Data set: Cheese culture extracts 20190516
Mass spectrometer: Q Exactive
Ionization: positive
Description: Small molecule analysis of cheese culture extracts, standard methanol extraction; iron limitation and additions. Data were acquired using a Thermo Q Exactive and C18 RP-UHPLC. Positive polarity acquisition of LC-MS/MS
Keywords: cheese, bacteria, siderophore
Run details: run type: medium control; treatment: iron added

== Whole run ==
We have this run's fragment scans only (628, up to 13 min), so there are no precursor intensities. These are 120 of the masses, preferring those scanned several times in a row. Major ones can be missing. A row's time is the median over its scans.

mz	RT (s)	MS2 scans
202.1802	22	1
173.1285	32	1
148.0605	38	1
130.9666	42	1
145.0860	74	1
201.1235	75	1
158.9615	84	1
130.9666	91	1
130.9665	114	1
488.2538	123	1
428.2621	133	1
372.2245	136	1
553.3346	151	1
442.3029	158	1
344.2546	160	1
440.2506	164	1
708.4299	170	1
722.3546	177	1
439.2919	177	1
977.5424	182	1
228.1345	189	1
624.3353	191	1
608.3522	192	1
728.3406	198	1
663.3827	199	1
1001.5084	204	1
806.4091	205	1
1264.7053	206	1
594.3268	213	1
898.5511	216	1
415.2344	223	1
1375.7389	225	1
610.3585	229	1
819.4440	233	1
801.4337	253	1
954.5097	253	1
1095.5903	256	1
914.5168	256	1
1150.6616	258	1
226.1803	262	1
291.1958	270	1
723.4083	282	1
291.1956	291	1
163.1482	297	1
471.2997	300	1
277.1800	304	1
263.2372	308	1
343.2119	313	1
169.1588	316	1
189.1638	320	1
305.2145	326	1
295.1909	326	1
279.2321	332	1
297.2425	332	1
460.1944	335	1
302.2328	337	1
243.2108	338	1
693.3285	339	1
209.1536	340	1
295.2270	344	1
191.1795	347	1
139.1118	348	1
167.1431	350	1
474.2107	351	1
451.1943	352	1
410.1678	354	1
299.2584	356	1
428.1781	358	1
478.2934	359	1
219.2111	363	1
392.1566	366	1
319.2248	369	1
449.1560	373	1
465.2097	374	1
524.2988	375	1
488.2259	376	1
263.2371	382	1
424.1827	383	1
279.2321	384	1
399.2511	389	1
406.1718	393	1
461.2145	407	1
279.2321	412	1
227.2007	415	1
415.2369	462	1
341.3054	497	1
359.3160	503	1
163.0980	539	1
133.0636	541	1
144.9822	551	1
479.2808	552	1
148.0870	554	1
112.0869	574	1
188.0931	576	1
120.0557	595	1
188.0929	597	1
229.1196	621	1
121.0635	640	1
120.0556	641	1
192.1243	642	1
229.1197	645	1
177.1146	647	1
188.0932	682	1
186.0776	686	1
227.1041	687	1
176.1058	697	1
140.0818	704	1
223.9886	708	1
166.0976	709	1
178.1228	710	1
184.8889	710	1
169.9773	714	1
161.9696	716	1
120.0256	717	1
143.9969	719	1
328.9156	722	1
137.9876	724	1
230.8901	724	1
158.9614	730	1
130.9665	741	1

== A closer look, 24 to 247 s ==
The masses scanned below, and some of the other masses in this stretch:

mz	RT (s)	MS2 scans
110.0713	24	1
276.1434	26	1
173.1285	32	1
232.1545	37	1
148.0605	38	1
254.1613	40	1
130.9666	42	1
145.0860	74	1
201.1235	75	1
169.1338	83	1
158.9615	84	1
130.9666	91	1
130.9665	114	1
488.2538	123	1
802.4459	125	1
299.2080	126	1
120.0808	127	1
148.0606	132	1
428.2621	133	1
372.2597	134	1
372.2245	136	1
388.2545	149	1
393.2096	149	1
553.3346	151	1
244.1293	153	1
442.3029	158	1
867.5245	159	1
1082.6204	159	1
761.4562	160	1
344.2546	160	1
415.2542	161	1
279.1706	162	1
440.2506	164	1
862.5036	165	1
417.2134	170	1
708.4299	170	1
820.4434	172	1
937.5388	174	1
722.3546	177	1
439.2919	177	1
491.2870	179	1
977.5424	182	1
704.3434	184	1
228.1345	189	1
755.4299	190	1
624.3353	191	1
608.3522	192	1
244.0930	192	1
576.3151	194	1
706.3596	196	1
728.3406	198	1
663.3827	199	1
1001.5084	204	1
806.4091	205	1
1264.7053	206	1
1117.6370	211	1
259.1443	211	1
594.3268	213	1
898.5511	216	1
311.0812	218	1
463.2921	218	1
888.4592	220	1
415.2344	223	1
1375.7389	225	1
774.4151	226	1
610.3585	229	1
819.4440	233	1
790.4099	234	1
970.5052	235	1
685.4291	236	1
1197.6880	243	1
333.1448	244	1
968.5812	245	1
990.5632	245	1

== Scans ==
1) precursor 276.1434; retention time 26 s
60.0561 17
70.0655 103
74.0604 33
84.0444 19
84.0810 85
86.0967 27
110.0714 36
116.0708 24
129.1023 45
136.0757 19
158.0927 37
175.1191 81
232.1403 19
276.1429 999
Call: [M+Na]+ of C11H19N5O2; a weak lead is Verpacamide A, NC(N)=NCCCC1NC(=O)C2CCCN2C1=O or something close to it. (p = 0.53). Class: Carboxylic acids and derivatives. This ion alone may not settle the call.
Assigned peaks: 70.0655 C4H8N+ | 74.0604 C3H8NO+ | 84.0444 C4H6NO+ | 84.0810 C5H10N+ | 86.0967 C5H12N+ | 110.0714 C5H8N3+ | 116.0708 C5H10NO2+ | 129.1023 C6H13N2O+ | 136.0757 C8H10NO+ | 158.0927 C6H12N3O2+ | 175.1191 C6H15N4O2+ | 276.1429 precursor

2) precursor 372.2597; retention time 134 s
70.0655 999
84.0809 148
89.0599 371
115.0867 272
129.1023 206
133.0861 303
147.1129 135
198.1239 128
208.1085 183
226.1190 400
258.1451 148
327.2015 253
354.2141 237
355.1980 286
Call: Composition C16H38NO8+; not identified further. This scan alone may not settle the call.

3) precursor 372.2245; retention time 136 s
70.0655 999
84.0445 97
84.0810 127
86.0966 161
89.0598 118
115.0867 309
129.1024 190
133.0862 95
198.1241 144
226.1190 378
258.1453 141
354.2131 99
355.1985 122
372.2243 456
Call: [M+H]+ of C16H29N5O5; a weak lead is prolylglutaminyllysine, NCCCCC(NC(=O)C(CCC(N)=O)NC(=O)C1CCCN1)C(=O)O or something close to it. (p = 0.50). Class: Polypeptides.
Assigned peaks: 70.0655 C4H8N+ | 84.0445 C4H6NO+ | 84.0810 C5H10N+ | 86.0966 C5H12N+ | 89.0598 C4H9O2+ | 115.0867 C5H11N2O+ | 129.1024 C6H13N2O+ | 133.0862 C6H13O3+ | 198.1241 C9H16N3O2+ | 226.1190 C10H16N3O3+ | 258.1453 C11H20N3O4+ | 354.2131 C16H28N5O4+ (loss of H2O) | 355.1985 C16H27N4O5+ (loss of NH3) | 372.2243 precursor

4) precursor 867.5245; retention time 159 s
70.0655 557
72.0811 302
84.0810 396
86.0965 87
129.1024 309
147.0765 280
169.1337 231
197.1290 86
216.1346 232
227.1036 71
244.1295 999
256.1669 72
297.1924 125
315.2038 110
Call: Low-mass fragments fit 169.1337 C9H17N2O+, 147.0765 C5H11N2O3+, 129.1024 C6H13N2O+, 86.0965 C5H12N+, 84.0810 C5H10N+, 72.0811 C4H10N+, 70.0655 C4H8N+. Commonly read as 84.0810 (lysine or pipecolate immonium), 70.0655 (proline immonium), though other structures fit.

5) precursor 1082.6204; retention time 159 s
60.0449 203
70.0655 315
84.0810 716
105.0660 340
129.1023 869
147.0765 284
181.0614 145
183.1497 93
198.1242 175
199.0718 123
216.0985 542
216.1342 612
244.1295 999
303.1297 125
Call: Low-mass fragments fit 147.0765 C5H11N2O3+, 129.1023 C6H13N2O+, 105.0660 C3H9N2O2+, 84.0810 C5H10N+, 70.0655 C4H8N+, 60.0449 C2H6NO+. Commonly read as 84.0810 (lysine or pipecolate immonium), 70.0655 (proline immonium), though other structures fit.

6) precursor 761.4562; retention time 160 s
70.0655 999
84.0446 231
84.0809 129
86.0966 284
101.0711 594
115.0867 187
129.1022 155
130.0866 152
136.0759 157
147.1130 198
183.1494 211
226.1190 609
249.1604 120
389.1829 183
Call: [M+H]+ of C37H60N8O9; a weak lead is CC(C)CC(N)C(=O)N1CCCC1C(=O)NC(CCC(N)=O)C(=O)NC(Cc1ccc(O)cc1)C(=O)NC(CC(C)C)C(=O)NC(CCCCN)C(=O)O or something close to it. (p = 0.52). Class: Polypeptides.
Assigned peaks: 70.0655 C4H8N+ | 84.0446 C4H6NO+ | 84.0809 C5H10N+ | 86.0966 C5H12N+ | 101.0711 C4H9N2O+ | 115.0867 C5H11N2O+ | 129.1022 C6H13N2O+ | 130.0866 C6H12NO2+ | 136.0759 C8H10NO+ | 147.1130 C6H15N2O2+ | 183.1494 C10H19N2O+ | 226.1190 C10H16N3O3+ | 249.1604 C14H21N2O2+
Chance of each structure for C37H60N8O9 [M+H]+: CC(C)CC(N)C(=O)N1CCCC1C(=O)NC(CCC(N)=O)C(=O)NC(Cc1ccc(O)cc1)C(=O)NC(CC(C)C)C(=O)NC(CCCCN)C(=O)O, p=11% | something else, p=89%

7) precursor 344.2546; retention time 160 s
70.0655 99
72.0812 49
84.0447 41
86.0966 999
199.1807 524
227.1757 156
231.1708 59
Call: Ion C17H34N3O4+, likely [M+H]+ of C17H33N3O4; structure open. (p = 0.99).
Assigned peaks: 70.0655 C4H8N+ | 72.0812 C4H10N+ | 84.0447 C4H6NO+ | 86.0966 C5H12N+ | 199.1807 C11H23N2O+ | 227.1757 C12H23N2O2+ | 231.1708 C11H23N2O3+
Chance of each structure for C17H33N3O4 [M+H]+: Ile-Ile-Val, CCC(C)C(N)C(=O)NC(C(=O)NC(C(=O)O)C(C)C)C(C)CC, p=18% | Leu-Ile-Val, CCC(C)C(NC(=O)C(N)CC(C)C)C(=O)NC(C(=O)O)C(C)C, p=7% | Ile-Leu-Val, CCC(C)C(N)C(=O)NC(CC(C)C)C(=O)NC(C(=O)O)C(C)C, p=7% | Leu-Leu-Val, CC(C)CC(N)C(=O)NC(CC(C)C)C(=O)NC(C(=O)O)C(C)C, p=5% | something else, p=63%

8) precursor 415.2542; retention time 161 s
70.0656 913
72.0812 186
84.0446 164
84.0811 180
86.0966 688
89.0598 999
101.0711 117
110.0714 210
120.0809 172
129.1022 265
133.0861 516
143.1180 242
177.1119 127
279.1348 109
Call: Ion formula probably C19H35N4O6+. (p = 0.70).
Assigned peaks: 70.0656 C4H8N+ | 72.0812 C4H10N+ | 84.0446 C4H6NO+ | 84.0811 C5H10N+ | 86.0966 C5H12N+ | 89.0598 C4H9O2+ | 101.0711 C4H9N2O+ | 110.0714 C5H8N3+ | 120.0809 C8H10N+ | 129.1022 C6H13N2O+ | 133.0861 C6H13O3+ | 143.1180 C7H15N2O+ | 177.1119 C8H17O4+

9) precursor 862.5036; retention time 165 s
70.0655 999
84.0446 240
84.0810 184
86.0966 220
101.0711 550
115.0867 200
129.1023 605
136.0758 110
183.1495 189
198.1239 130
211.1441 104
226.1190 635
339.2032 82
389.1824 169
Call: Low-mass fragments fit 136.0758 C8H10NO+, 129.1023 C6H13N2O+, 115.0867 C5H11N2O+, 101.0711 C4H9N2O+, 86.0966 C5H12N+, 84.0810 C5H10N+, 84.0446 C4H6NO+, 70.0655 C4H8N+. Commonly read as 86.0966 (leucine or isoleucine immonium), 84.0810 (lysine or pipecolate immonium), 84.0446 (glutamate or glutamine fragment), though other structures fit.

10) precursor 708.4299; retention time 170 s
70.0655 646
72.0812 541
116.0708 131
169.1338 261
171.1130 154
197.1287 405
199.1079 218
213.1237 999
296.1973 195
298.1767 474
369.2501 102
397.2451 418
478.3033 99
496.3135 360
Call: [M+H]+ of C34H57N7O9; a weak lead is CC(C)C(NC(=O)C(NC(=O)C1CCCN1C(=O)C(N)C(C)O)C(C)C)C(=O)NC(C(=O)N1CCCC1C(=O)N1CCCC1C(=O)O)C(C)C or something close to it. (p = 0.54). Class: Polypeptides.
Assigned peaks: 70.0655 C4H8N+ | 72.0812 C4H10N+ | 116.0708 C5H10NO2+ | 169.1338 C9H17N2O+ | 171.1130 C8H15N2O2+ | 197.1287 C10H17N2O2+ | 199.1079 C9H15N2O3+ | 213.1237 C10H17N2O3+ | 296.1973 C15H26N3O3+ | 298.1767 C14H24N3O4+ | 369.2501 C18H33N4O4+ | 397.2451 C19H33N4O5+ | 478.3033 C24H40N5O5+ | 496.3135 C24H42N5O6+

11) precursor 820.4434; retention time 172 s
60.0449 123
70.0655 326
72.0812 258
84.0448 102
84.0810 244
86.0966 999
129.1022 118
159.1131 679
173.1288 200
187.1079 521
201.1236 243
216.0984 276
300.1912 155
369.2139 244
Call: Low-mass fragments fit 173.1288 C8H17N2O2+, 159.1131 C7H15N2O2+, 129.1022 C6H13N2O+, 86.0966 C5H12N+, 84.0810 C5H10N+, 84.0448 C4H6NO+, 72.0812 C4H10N+, 70.0655 C4H8N+, 60.0449 C2H6NO+. Commonly read as 86.0966 (leucine or isoleucine immonium), 84.0810 (lysine or pipecolate immonium), 70.0655 (proline immonium), though other structures fit.

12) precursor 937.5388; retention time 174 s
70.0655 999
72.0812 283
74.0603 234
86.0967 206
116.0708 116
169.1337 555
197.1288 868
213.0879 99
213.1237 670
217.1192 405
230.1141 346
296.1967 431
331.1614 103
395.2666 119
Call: Ion formula probably C43H73N10O13+. (p = 0.59).
Assigned peaks: 70.0655 C4H8N+ | 72.0812 C4H10N+ | 74.0603 C3H8NO+ | 86.0967 C5H12N+ | 116.0708 C5H10NO2+ | 169.1337 C9H17N2O+ | 197.1288 C10H17N2O2+ | 213.1237 C10H17N2O3+ | 230.1141 C9H16N3O4+ | 296.1967 C15H26N3O3+

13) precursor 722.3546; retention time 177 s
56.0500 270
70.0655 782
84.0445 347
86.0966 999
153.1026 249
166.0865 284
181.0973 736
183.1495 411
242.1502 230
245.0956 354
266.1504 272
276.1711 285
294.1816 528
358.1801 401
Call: Low-mass fragments fit 166.0865 C9H12NO2+, 153.1026 C8H13N2O+, 86.0966 C5H12N+, 84.0445 C4H6NO+, 70.0655 C4H8N+, 56.0500 C3H6N+. Commonly read as 86.0966 (leucine or isoleucine immonium), 84.0445 (glutamate or glutamine fragment), 70.0655 (proline immonium), though other structures fit.

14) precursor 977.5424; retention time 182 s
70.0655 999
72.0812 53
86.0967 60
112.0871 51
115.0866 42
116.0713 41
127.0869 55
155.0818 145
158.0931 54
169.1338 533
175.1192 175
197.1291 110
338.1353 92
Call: Ion formula probably C44H73N12O13+. (p = 0.56).
Assigned peaks: 70.0655 C4H8N+ | 72.0812 C4H10N+ | 86.0967 C5H12N+ | 112.0871 C5H10N3+ | 115.0866 C5H11N2O+ | 116.0713 C5H10NO2+ | 127.0869 C6H11N2O+ | 155.0818 C7H11N2O2+ | 158.0931 C6H12N3O2+ | 169.1338 C9H17N2O+ | 175.1192 C6H15N4O2+ | 197.1291 C10H17N2O2+ | 338.1353 C15H20N3O6+

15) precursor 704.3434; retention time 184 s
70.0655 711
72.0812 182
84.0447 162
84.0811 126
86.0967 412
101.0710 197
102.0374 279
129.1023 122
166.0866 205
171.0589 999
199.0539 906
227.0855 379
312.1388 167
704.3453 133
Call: Ion formula probably C33H50N7O8S+. This ion alone may not settle the call. (p = 0.59).
Assigned peaks: 70.0655 C4H8N+ | 72.0812 C4H10N+ | 84.0447 C4H6NO+ | 84.0811 C5H10N+ | 86.0967 C5H12N+ | 101.0710 C4H9N2O+ | 102.0374 C4H8NS+ | 129.1023 C6H13N2O+ | 171.0589 C7H11N2OS+ | 704.3453 precursor

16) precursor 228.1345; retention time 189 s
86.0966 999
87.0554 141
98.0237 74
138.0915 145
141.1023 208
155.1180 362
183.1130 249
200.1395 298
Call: Ion formula probably C10H18N3O3+. The call may need more than this one scan. (p = 0.83).
Assigned peaks: 86.0966 C5H12N+ | 87.0554 C3H7N2O+ | 98.0237 C4H4NO2+ | 138.0915 C8H12NO+ (loss of C2H6N2O2) | 141.1023 C7H13N2O+ (loss of C3H5NO2) | 155.1180 C8H15N2O+ (loss of C2H3NO2) | 183.1130 C9H15N2O2+ (loss of CH3NO) | 200.1395 C9H18N3O2+ (loss of CO)

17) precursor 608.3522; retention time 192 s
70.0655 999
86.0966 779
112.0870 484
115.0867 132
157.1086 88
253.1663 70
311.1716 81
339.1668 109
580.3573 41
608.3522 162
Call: Ion formula probably C27H46N9O7+. (p = 0.67).
Assigned peaks: 70.0655 C4H8N+ | 86.0966 C5H12N+ | 112.0870 C5H10N3+ | 115.0867 C5H11N2O+ | 157.1086 C6H13N4O+ | 253.1663 C12H21N4O2+ | 311.1716 C14H23N4O4+ | 339.1668 C15H23N4O5+ | 580.3573 C26H46N9O6+ (loss of CO) | 608.3522 precursor

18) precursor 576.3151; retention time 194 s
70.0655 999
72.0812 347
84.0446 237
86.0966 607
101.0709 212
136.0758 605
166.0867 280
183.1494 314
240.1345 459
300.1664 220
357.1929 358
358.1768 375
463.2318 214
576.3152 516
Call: Ion C27H42N7O7+, likely [M+H]+ of C27H41N7O7; structure open. (p = 0.86).
Assigned peaks: 70.0655 C4H8N+ | 72.0812 C4H10N+ | 84.0446 C4H6NO+ | 86.0966 C5H12N+ | 101.0709 C4H9N2O+ | 136.0758 C8H10NO+ | 166.0867 C9H12NO2+ | 183.1494 C10H19N2O+ | 240.1345 C11H18N3O3+ | 300.1664 C12H22N5O4+ | 357.1929 C19H25N4O3+ | 358.1768 C19H24N3O4+ | 576.3152 precursor

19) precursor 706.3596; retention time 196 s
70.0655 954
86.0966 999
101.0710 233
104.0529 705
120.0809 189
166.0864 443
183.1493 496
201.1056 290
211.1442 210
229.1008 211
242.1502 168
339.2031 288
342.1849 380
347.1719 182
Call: [M+H]+ of C33H51N7O8S; probably CCC(C)C(NC(=O)C1CCCN1C(=O)C(N)CCSC)C(=O)NC(CCC(N)=O)C(=O)NC(C)C(=O)NC(Cc1ccccc1)C(=O)O or a near isomer. (p = 0.73). Class: Polypeptides.
Assigned peaks: 70.0655 C4H8N+ | 86.0966 C5H12N+ | 101.0710 C4H9N2O+ | 104.0529 C4H10NS+ | 120.0809 C8H10N+ | 183.1493 C10H19N2O+ | 201.1056 C9H17N2OS+ | 211.1442 C11H19N2O2+ | 242.1502 C11H20N3O3+ | 339.2031 C16H27N4O4+

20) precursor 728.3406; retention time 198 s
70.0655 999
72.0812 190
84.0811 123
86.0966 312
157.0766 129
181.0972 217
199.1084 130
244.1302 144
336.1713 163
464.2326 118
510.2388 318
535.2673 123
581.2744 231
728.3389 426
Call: Appears at about the same time as scan 19, and together they fit one molecule, C33H51N7O8S, as [M+H]+ there and [M+Na]+ here. [M+Na]+ of C33H51N7O8S; a weak lead is CCC(C)C(NC(=O)C1CCCN1C(=O)C(N)CCSC)C(=O)NC(CCC(N)=O)C(=O)NC(C)C(=O)NC(Cc1ccccc1)C(=O)O or something close to it. (p = 0.67). Class: Polypeptides. This ion alone may not settle the call.
Assigned peaks: 70.0655 C4H8N+ | 72.0812 C4H10N+ | 84.0811 C5H10N+ | 86.0966 C5H12N+ | 181.0972 C9H13N2O2+ | 199.1084 C9H15N2O3+ | 728.3389 precursor

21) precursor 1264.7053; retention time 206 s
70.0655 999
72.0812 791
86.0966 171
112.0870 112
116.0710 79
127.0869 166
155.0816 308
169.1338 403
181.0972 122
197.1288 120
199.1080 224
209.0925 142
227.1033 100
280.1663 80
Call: [M+H]+ of C60H93N15O15; a weak lead is CC(C)CC(NC(=O)C(NC(=O)C1CCCN1C(=O)C(N)CCC(=O)O)C(C)C)C(=O)NCC(=O)N1CCCC1C(=O)NC(C(=O)NC(CCCN=C(N)N)C(=O)NCC(=O)N1CCCC1C(=O)NC(Cc1ccccc1)C(=O)N1CCCC1C(=O)O)C(C)C or something close to it. (p = 0.51).
Assigned peaks: 70.0655 C4H8N+ | 72.0812 C4H10N+ | 86.0966 C5H12N+ | 112.0870 C5H10N3+ | 116.0710 C5H10NO2+ | 127.0869 C6H11N2O+ | 155.0816 C7H11N2O2+ | 169.1338 C9H17N2O+ | 181.0972 C9H13N2O2+ | 197.1288 C10H17N2O2+ | 199.1080 C9H15N2O3+ | 209.0925 C10H13N2O3+ | 280.1663 C14H22N3O3+

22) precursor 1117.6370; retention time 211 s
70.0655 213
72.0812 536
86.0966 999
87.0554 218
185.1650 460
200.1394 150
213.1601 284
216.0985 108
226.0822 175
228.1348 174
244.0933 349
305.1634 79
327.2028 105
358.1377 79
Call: Low-mass fragments fit 87.0554 C3H7N2O+, 86.0966 C5H12N+, 72.0812 C4H10N+, 70.0655 C4H8N+. Commonly read as 86.0966 (leucine or isoleucine immonium), 70.0655 (proline immonium), though other structures fit.

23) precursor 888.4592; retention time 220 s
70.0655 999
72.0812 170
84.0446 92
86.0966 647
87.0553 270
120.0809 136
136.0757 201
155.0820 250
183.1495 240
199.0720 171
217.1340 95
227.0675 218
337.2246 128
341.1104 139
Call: Low-mass fragments fit 155.0820 C7H11N2O2+, 136.0757 C8H10NO+, 120.0809 C8H10N+, 87.0553 C3H7N2O+, 86.0966 C5H12N+, 84.0446 C4H6NO+, 72.0812 C4H10N+, 70.0655 C4H8N+. Commonly read as 136.0757 (tyrosine immonium), 86.0966 (leucine or isoleucine immonium), 70.0655 (proline immonium), though other structures fit.

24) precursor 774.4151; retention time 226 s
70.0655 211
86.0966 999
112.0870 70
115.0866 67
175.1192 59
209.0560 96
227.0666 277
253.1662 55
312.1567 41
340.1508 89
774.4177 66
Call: Ion formula probably C36H56N9O10+. (p = 0.74).
Assigned peaks: 70.0655 C4H8N+ | 86.0966 C5H12N+ | 112.0870 C5H10N3+ | 115.0866 C5H11N2O+ | 175.1192 C6H15N4O2+ | 209.0560 C9H9N2O4+ | 227.0666 C9H11N2O5+ | 253.1662 C12H21N4O2+ | 340.1508 C15H22N3O6+ | 774.4177 precursor

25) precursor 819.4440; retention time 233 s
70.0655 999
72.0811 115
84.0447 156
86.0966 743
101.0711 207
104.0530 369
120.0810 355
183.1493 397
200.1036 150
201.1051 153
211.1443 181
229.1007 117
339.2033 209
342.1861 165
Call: Low-mass fragments fit 120.0810 C8H10N+, 101.0711 C4H9N2O+, 86.0966 C5H12N+, 84.0447 C4H6NO+, 72.0811 C4H10N+, 70.0655 C4H8N+. Commonly read as 120.0810 (phenylalanine immonium), 86.0966 (leucine or isoleucine immonium), 84.0447 (glutamate or glutamine fragment), though other structures fit.

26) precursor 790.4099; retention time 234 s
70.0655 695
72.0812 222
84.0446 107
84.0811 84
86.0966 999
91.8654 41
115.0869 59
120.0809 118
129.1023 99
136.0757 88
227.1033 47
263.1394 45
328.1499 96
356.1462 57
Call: Low-mass fragments fit 136.0757 C8H10NO+, 129.1023 C6H13N2O+, 120.0809 C8H10N+, 115.0869 C5H11N2O+, 86.0966 C5H12N+, 84.0811 C5H10N+, 84.0446 C4H6NO+, 72.0812 C4H10N+, 70.0655 C4H8N+. Commonly read as 86.0966 (leucine or isoleucine immonium), 70.0655 (proline immonium), though other structures fit.

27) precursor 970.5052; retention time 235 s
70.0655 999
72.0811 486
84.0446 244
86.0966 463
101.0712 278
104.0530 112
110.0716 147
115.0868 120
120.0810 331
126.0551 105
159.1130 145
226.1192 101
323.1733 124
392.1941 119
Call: Low-mass fragments fit 159.1130 C7H15N2O2+, 126.0551 C6H8NO2+, 120.0810 C8H10N+, 115.0868 C5H11N2O+, 110.0716 C5H8N3+, 101.0712 C4H9N2O+, 86.0966 C5H12N+, 84.0446 C4H6NO+, 72.0811 C4H10N+, 70.0655 C4H8N+. Commonly read as 120.0810 (phenylalanine immonium), 86.0966 (leucine or isoleucine immonium), 84.0446 (glutamate or glutamine fragment), though other structures fit.

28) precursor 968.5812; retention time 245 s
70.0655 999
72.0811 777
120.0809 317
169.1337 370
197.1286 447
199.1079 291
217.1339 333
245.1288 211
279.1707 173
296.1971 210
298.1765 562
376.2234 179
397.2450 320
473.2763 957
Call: [M+H]+ of C49H77N9O11; a weak lead is CC(C)CC(NC(=O)C(Cc1ccccc1)NC(=O)C1CCCN1C(=O)C1CCCN1C(=O)C(NC(=O)C(NC(=O)C(NC(=O)C1CCCN1C(=O)C(N)C(C)O)C(C)C)C(C)C)C(C)C)C(=O)O or something close to it. (p = 0.51). Class: Polypeptides.
Assigned peaks: 70.0655 C4H8N+ | 72.0811 C4H10N+ | 120.0809 C8H10N+ | 169.1337 C9H17N2O+ | 197.1286 C10H17N2O2+ | 199.1079 C9H15N2O3+ | 217.1339 C13H17N2O+ | 245.1288 C14H17N2O2+ | 279.1707 C15H23N2O3+ | 296.1971 C15H26N3O3+ | 298.1765 C14H24N3O4+ | 376.2234 C20H30N3O4+
Chance of each structure for C49H77N9O11 [M+H]+: CC(C)CC(NC(=O)C(Cc1ccccc1)NC(=O)C1CCCN1C(=O)C1CCCN1C(=O)C(NC(=O)C(NC(=O)C(NC(=O)C1CCCN1C(=O)C(N)C(C)O)C(C)C)C(C)C)C(C)C)C(=O)O, p=29% | something else, p=71%

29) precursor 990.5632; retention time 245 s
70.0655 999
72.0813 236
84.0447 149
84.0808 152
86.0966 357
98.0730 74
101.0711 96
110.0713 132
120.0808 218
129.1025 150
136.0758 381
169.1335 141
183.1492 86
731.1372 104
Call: Elutes with scan 28, and together they fit one molecule, C49H77N9O11, as [M+H]+ there and [M+Na]+ here. The ion is then C49H77N9NaO11+.
Assigned peaks: 70.0655 C4H8N+ | 72.0813 C4H10N+ | 84.0447 C4H6NO+ | 84.0808 C5H10N+ | 86.0966 C5H12N+ | 101.0711 C4H9N2O+ | 110.0713 C5H8N3+ | 120.0808 C8H10N+ | 129.1025 C6H13N2O+ | 136.0758 C8H10NO+ | 169.1335 C9H17N2O+ | 183.1492 C10H19N2O+

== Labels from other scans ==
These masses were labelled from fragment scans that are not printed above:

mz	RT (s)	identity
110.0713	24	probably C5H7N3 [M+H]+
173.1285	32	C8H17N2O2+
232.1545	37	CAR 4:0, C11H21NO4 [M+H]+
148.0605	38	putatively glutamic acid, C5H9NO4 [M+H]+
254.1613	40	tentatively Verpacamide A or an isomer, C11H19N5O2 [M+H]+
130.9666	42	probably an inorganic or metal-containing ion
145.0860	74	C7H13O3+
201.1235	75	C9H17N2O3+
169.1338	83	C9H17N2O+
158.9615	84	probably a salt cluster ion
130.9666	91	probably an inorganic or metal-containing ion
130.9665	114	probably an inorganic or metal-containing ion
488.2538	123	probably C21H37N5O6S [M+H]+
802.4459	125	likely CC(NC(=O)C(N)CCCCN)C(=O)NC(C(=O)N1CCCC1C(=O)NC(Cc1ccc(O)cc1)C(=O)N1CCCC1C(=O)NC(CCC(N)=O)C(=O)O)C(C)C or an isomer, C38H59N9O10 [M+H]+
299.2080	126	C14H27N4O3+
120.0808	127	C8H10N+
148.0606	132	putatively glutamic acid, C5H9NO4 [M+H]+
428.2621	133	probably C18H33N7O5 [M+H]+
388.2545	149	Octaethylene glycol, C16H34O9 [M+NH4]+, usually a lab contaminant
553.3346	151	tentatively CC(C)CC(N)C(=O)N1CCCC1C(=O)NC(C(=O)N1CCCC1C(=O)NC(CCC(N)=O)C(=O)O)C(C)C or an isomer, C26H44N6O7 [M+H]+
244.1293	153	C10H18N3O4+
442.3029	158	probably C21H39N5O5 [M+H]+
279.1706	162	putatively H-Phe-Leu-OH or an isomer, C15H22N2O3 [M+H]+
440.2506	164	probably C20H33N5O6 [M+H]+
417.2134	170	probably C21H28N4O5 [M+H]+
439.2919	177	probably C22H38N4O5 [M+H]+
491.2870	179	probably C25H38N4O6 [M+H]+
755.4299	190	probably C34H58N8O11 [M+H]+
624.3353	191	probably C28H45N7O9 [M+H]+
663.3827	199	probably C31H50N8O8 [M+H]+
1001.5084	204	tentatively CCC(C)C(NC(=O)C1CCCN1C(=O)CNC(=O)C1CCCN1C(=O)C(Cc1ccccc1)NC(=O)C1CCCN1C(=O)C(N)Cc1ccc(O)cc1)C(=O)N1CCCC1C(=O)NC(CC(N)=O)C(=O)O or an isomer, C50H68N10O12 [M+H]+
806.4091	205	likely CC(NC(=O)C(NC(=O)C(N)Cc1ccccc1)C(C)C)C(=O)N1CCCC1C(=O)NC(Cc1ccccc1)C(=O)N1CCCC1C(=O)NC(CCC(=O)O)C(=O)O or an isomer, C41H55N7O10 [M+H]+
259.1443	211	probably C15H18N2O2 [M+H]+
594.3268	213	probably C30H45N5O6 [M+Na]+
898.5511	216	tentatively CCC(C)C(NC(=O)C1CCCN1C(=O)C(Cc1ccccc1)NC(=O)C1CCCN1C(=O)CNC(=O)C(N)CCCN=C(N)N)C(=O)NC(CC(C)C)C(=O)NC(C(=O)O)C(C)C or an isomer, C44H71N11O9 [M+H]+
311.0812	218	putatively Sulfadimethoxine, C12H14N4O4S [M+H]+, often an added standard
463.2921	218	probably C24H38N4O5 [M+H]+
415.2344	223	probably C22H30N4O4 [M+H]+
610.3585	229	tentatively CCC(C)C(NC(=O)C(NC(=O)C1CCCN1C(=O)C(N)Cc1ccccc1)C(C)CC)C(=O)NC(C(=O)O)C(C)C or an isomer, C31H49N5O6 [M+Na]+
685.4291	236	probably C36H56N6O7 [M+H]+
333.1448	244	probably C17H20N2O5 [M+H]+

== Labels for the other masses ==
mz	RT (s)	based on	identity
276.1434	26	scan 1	tentatively Verpacamide A or an isomer, C11H19N5O2 [M+Na]+
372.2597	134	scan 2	probably C16H38NO8+
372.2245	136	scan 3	tentatively prolylglutaminyllysine or an isomer, C16H29N5O5 [M+H]+
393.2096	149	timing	probably [M+Na]+ of the molecule that gives 388.2545 (Octaethylene glycol), usually a lab contaminant
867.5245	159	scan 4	unassigned
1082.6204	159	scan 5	unassigned
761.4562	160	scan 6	tentatively CC(C)CC(N)C(=O)N1CCCC1C(=O)NC(CCC(N)=O)C(=O)NC(Cc1ccc(O)cc1)C(=O)NC(CC(C)C)C(=O)NC(CCCCN)C(=O)O or an isomer, C37H60N8O9 [M+H]+
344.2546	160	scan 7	probably C17H33N3O4 [M+H]+
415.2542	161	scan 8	tentatively C19H35N4O6+
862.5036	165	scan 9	unassigned
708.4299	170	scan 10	tentatively CC(C)C(NC(=O)C(NC(=O)C1CCCN1C(=O)C(N)C(C)O)C(C)C)C(=O)NC(C(=O)N1CCCC1C(=O)N1CCCC1C(=O)O)C(C)C or an isomer, C34H57N7O9 [M+H]+
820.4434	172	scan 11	unassigned
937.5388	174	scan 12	tentatively C43H73N10O13+
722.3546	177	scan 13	unassigned
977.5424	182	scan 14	tentatively C44H73N12O13+
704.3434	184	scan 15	tentatively C33H50N7O8S+
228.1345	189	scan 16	tentatively C10H18N3O3+
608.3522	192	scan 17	tentatively C27H46N9O7+
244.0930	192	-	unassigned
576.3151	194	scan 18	probably C27H41N7O7 [M+H]+
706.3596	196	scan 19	likely CCC(C)C(NC(=O)C1CCCN1C(=O)C(N)CCSC)C(=O)NC(CCC(N)=O)C(=O)NC(C)C(=O)NC(Cc1ccccc1)C(=O)O or an isomer, C33H51N7O8S [M+H]+
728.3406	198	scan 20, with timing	probably [M+Na]+ of the molecule that gives 706.3596 (C33H51N7O8S)
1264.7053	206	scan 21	tentatively CC(C)CC(NC(=O)C(NC(=O)C1CCCN1C(=O)C(N)CCC(=O)O)C(C)C)C(=O)NCC(=O)N1CCCC1C(=O)NC(C(=O)NC(CCCN=C(N)N)C(=O)NCC(=O)N1CCCC1C(=O)NC(Cc1ccccc1)C(=O)N1CCCC1C(=O)O)C(C)C or an isomer, C60H93N15O15 [M+H]+
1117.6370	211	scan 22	unassigned
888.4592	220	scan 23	unassigned
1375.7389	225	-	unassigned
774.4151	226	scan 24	tentatively C36H56N9O10+
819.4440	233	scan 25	unassigned
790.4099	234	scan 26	unassigned
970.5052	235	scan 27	unassigned
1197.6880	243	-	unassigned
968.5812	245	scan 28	tentatively CC(C)CC(NC(=O)C(Cc1ccccc1)NC(=O)C1CCCN1C(=O)C1CCCN1C(=O)C(NC(=O)C(NC(=O)C(NC(=O)C1CCCN1C(=O)C(N)C(C)O)C(C)C)C(C)C)C(C)C)C(=O)O or an isomer, C49H77N9O11 [M+H]+
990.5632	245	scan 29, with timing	probably [M+Na]+ of the molecule that gives 968.5812 (C49H77N9O11)

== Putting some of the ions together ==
- At 149 s, 2 masses probably come from one molecule, Octaethylene glycol (C16H34O9), usually a lab contaminant: 388.2545 [M+NH4]+ and 393.2096 [M+Na]+.
- At 196 s, 2 masses probably come from one molecule, likely CCC(C)C(NC(=O)C1CCCN1C(=O)C(N)CCSC)C(=O)NC(CCC(N)=O)C(=O)NC(C)C(=O)NC(Cc1ccccc1)C(=O)O or an isomer (C33H51N7O8S): 706.3596 [M+H]+ and 728.3406 [M+Na]+.
- At 245 s, 2 masses probably come from one molecule, tentatively CC(C)CC(NC(=O)C(Cc1ccccc1)NC(=O)C1CCCN1C(=O)C1CCCN1C(=O)C(NC(=O)C(NC(=O)C(NC(=O)C1CCCN1C(=O)C(N)C(C)O)C(C)C)C(C)C)C(C)C)C(=O)O or an isomer (C49H77N9O11): 968.5812 [M+H]+ and 990.5632 [M+Na]+.